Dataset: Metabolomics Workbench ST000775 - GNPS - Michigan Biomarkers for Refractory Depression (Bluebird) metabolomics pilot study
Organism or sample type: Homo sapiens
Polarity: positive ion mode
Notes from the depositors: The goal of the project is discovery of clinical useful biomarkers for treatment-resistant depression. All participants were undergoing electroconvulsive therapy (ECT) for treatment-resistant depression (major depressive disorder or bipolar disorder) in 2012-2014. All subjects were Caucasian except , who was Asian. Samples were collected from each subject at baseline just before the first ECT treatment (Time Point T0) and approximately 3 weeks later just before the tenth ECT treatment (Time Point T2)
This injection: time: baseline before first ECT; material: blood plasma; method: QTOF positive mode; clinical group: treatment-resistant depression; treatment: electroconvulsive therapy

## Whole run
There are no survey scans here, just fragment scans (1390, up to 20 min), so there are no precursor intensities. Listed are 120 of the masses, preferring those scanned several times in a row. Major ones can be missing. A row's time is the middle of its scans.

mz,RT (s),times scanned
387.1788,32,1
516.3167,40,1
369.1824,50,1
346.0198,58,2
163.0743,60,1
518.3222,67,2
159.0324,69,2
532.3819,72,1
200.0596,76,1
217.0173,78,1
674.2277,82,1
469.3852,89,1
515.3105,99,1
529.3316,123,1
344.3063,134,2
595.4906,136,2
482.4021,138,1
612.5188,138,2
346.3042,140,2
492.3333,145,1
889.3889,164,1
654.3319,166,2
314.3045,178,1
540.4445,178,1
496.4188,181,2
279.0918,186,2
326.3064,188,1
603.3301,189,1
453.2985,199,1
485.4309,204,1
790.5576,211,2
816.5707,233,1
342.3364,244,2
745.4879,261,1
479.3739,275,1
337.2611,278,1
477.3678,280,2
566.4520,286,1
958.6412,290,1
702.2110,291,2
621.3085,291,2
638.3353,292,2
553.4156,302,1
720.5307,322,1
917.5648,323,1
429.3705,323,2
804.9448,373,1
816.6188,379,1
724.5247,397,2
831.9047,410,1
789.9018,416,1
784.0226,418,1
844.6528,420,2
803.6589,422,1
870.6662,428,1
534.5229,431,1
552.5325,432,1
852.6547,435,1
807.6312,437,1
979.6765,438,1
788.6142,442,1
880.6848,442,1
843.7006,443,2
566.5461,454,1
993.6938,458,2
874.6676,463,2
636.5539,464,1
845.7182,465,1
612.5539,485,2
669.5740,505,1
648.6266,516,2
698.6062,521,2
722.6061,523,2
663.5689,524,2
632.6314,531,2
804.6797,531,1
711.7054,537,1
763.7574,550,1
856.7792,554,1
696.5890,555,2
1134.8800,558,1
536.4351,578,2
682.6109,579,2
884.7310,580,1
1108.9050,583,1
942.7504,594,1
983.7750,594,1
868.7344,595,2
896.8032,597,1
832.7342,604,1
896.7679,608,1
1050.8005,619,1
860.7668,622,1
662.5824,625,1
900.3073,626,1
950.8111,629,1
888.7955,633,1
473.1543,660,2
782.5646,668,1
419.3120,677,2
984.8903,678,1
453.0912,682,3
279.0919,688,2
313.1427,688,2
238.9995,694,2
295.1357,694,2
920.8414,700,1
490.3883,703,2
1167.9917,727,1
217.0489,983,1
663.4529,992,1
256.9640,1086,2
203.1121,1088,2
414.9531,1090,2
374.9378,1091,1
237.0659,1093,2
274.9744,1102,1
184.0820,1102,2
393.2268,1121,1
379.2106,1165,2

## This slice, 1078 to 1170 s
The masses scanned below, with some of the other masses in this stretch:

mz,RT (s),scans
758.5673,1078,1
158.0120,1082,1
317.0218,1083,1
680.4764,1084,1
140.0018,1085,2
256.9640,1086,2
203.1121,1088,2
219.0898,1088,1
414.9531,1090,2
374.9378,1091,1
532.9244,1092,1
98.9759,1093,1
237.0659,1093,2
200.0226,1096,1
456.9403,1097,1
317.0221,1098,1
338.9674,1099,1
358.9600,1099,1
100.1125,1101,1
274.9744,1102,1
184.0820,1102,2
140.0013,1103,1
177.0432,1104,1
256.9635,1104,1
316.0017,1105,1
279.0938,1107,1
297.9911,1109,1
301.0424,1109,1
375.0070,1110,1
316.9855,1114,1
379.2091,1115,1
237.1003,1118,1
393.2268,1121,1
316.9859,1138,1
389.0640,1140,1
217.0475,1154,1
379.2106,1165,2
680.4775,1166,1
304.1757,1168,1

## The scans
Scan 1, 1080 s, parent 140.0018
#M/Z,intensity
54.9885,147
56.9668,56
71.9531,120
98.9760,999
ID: Likely inorganic or metal-containing ion. (p = 0.80)

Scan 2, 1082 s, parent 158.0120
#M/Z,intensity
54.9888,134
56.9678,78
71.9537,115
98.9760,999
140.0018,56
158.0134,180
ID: Likely inorganic or metal-containing ion. (p = 0.80)

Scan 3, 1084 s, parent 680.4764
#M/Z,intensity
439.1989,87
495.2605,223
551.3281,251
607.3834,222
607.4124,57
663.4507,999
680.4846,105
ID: [M+NH4]+ of C42H63O4P; probably Tris(2,4-di-tert-butylphenyl)phosphate, CC(C)(C)c1ccc(OP(=O)(Oc2ccc(C(C)(C)C)cc2C(C)(C)C)Oc2ccc(C(C)(C)C)cc2C(C)(C)C)c(C(C)(C)C)c1 or a near isomer. (p = 0.78). Likely class: Organic phosphoric acids and derivatives.
Annotated peaks: m/z 551.3281 C34H48O4P+ | m/z 663.4507 C42H64O4P+ (loss of NH3) | m/z 680.4846 C42H67NO4P+ precursor
Chance of each structure for C42H63O4P [M+NH4]+: 0.36 Tris(2,4-di-tert-butylphenyl)phosphate, CC(C)(C)c1ccc(OP(=O)(Oc2ccc(C(C)(C)C)cc2C(C)(C)C)Oc2ccc(C(C)(C)C)cc2C(C)(C)C)c(C(C)(C)C)c1 | 0.04 tris(3,5-ditert-butylphenyl) phosphate, CC(C)(C)c1cc(OP(=O)(Oc2cc(C(C)(C)C)cc(C(C)(C)C)c2)Oc2cc(C(C)(C)C)cc(C(C)(C)C)c2)cc(C(C)(C)C)c1 | 0.60 not listed

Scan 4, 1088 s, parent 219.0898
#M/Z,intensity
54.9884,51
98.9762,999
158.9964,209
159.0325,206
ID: Likely metal adduct ion. (p = 0.71)

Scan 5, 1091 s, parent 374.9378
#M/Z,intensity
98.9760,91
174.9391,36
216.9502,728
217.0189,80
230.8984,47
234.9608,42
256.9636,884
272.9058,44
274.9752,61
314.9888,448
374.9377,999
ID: Likely inorganic or metal-containing ion. (p = 0.80)

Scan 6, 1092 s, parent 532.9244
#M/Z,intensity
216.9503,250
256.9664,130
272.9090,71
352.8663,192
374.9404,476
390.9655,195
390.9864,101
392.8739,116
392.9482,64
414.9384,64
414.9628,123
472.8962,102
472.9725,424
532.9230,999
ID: Likely inorganic or metal-containing ion. This scan alone may not settle the call. (p = 0.72)

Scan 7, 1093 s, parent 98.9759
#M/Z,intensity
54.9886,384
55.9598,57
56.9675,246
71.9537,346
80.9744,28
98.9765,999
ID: Likely inorganic or metal-containing ion. (p = 0.80)

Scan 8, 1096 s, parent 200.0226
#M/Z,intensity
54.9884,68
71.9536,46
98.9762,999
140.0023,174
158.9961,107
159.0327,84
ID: Probably not a sample metabolite as such: calcium adduct ion, CaC6H10NO4+. (p = 0.80)

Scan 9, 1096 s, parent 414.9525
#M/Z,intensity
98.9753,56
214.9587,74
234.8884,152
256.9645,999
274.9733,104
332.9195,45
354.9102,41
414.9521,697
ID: Likely inorganic or metal-containing ion. (p = 0.80)

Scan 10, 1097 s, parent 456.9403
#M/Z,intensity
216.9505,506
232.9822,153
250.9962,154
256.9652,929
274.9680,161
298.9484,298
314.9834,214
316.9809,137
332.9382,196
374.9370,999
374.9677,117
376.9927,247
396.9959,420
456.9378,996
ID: Likely inorganic or metal-containing ion. (p = 0.80)

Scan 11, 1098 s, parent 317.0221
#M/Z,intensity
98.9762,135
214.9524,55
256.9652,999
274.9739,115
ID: Likely inorganic or metal-containing ion. (p = 0.80)

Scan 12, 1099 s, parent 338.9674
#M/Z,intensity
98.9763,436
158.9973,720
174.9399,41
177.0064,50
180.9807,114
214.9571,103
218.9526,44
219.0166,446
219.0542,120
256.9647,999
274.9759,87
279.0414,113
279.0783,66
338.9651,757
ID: Likely inorganic or metal-containing ion. (p = 0.80)

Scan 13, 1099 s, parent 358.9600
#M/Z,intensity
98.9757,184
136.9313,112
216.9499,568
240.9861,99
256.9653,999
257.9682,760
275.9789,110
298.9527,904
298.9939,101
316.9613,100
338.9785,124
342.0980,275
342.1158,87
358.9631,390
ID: Likely inorganic or metal-containing ion. (p = 0.80)

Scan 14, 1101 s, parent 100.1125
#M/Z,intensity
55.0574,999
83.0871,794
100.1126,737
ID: The ion is C6H14N+.

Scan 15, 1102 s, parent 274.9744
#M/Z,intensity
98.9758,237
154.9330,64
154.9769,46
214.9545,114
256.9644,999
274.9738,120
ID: Likely inorganic or metal-containing ion. (p = 0.80)

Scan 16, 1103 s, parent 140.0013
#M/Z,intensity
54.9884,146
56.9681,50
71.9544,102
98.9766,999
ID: Likely inorganic or metal-containing ion. (p = 0.80)

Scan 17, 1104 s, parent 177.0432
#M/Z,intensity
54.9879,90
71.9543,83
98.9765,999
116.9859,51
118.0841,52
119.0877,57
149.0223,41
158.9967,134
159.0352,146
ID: Likely metal adduct ion. (p = 0.84)

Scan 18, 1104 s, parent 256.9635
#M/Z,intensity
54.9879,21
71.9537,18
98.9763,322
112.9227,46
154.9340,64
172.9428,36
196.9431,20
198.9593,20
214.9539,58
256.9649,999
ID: Likely inorganic or metal-containing ion. (p = 0.80)

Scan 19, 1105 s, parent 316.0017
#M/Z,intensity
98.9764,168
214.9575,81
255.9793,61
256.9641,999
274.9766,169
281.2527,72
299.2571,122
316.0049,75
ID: Likely inorganic or metal-containing ion. (p = 0.80)

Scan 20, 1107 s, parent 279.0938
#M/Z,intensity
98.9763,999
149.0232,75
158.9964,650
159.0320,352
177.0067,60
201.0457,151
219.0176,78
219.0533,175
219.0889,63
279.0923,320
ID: The ion is C18H16OP+. Some main peaks are unassigned, so the spectrum may be mixed.

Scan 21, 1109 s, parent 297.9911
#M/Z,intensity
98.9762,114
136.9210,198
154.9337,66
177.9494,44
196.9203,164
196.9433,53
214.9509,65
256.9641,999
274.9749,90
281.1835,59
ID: Likely inorganic or metal-containing ion. (p = 0.80)

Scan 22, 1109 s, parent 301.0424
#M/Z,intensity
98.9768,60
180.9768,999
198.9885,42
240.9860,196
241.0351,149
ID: Likely inorganic or metal-containing ion. (p = 0.80)

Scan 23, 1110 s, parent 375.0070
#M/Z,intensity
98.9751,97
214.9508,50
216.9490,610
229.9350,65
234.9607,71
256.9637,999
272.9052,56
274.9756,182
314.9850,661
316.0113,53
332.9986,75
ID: Likely inorganic or metal-containing ion. (p = 0.80)

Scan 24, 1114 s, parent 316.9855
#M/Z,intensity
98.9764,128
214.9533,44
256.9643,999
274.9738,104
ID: Likely inorganic or metal-containing ion. (p = 0.80)

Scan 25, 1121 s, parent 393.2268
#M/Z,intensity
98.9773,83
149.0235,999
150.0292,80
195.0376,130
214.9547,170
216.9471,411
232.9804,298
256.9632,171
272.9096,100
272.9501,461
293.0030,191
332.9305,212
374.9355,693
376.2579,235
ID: Ion formula probably C22H33O6+.

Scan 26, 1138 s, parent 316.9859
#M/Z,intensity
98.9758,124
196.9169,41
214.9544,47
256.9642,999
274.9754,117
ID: Likely inorganic or metal-containing ion. (p = 0.80)

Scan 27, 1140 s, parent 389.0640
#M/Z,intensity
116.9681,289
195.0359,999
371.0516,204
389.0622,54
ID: The ion at 195.0359 would be the monomer if this is a proton-bound dimer. No confident formula. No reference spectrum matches.

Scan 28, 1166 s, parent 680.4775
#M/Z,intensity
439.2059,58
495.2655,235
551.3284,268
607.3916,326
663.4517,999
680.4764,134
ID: [M+NH4]+ of C42H63O4P; probably Tris(2,4-di-tert-butylphenyl)phosphate, CC(C)(C)c1ccc(OP(=O)(Oc2ccc(C(C)(C)C)cc2C(C)(C)C)Oc2ccc(C(C)(C)C)cc2C(C)(C)C)c(C(C)(C)C)c1 or a near isomer. (p = 0.78). Likely class: Organic phosphoric acids and derivatives.
Annotated peaks: m/z 439.2059 C26H32O4P+ | m/z 495.2655 C30H40O4P+ | m/z 551.3284 C34H48O4P+ | m/z 607.3916 C38H56O4P+ (loss of C4H11N) | m/z 663.4517 C42H64O4P+ (loss of NH3) | m/z 680.4764 C42H67NO4P+ precursor
Chance of each structure for C42H63O4P [M+NH4]+: 0.36 Tris(2,4-di-tert-butylphenyl)phosphate, CC(C)(C)c1ccc(OP(=O)(Oc2ccc(C(C)(C)C)cc2C(C)(C)C)Oc2ccc(C(C)(C)C)cc2C(C)(C)C)c(C(C)(C)C)c1 | 0.04 tris(3,5-ditert-butylphenyl) phosphate, CC(C)(C)c1cc(OP(=O)(Oc2cc(C(C)(C)C)cc(C(C)(C)C)c2)Oc2cc(C(C)(C)C)cc(C(C)(C)C)c2)cc(C(C)(C)C)c1 | 0.60 not listed

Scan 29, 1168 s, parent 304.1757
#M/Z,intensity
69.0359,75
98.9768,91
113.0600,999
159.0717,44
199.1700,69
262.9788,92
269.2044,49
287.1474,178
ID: Ion formula probably C14H26NO6+. This spectrum alone may not be enough to confirm it. (p = 0.67).
Annotated peaks: m/z 113.0600 C6H9O2+ | m/z 199.1700 C12H23O2+
Chance of each structure for C14H22O6 [M+NH4]+: 0.49 C=C(C)C(=O)OCCOCCOCCOC(=O)C(=C)C | 0.51 not listed

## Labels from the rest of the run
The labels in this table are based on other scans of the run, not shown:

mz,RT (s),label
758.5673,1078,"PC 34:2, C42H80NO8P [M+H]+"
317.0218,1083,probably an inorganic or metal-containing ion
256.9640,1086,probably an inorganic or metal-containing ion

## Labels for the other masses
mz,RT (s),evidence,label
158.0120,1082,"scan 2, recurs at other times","probably an inorganic or metal-containing ion (perhaps background, or a peak's tail)"
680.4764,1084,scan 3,"likely Tris(2,4-di-tert-butylphenyl)phosphate or an isomer, C42H63O4P [M+NH4]+, usually a lab contaminant"
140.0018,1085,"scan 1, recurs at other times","probably an inorganic or metal-containing ion (perhaps background, or a peak's tail)"
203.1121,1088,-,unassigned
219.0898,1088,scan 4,probably a metal adduct ion
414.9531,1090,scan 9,probably an inorganic or metal-containing ion
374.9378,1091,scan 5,probably an inorganic or metal-containing ion
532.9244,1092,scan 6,probably an inorganic or metal-containing ion
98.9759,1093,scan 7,probably an inorganic or metal-containing ion
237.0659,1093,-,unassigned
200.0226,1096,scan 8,probably a calcium adduct ion
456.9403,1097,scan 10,probably an inorganic or metal-containing ion
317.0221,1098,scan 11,probably an inorganic or metal-containing ion
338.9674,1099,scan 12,probably an inorganic or metal-containing ion
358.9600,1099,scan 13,probably an inorganic or metal-containing ion
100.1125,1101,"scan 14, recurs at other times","probably C6H14N+ (perhaps background, or a peak's tail)"
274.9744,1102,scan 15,probably an inorganic or metal-containing ion
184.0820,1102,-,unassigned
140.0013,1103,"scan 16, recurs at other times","probably an inorganic or metal-containing ion (perhaps background, or a peak's tail)"
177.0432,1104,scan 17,probably a metal adduct ion
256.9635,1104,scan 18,probably an inorganic or metal-containing ion
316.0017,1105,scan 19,probably an inorganic or metal-containing ion
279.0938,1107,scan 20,probably C18H16OP+ (the spectrum may be mixed)
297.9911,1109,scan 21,probably an inorganic or metal-containing ion
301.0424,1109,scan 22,probably an inorganic or metal-containing ion
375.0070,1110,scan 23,probably an inorganic or metal-containing ion
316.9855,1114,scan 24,probably an inorganic or metal-containing ion
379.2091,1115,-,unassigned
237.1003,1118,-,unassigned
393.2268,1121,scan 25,tentatively C22H33O6+
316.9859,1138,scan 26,probably an inorganic or metal-containing ion
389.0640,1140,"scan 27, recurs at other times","unassigned (perhaps background, or a peak's tail)"
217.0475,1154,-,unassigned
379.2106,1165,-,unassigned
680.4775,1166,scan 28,"likely Tris(2,4-di-tert-butylphenyl)phosphate or an isomer, C42H63O4P [M+NH4]+, usually a lab contaminant"
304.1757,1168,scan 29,tentatively C14H26NO6+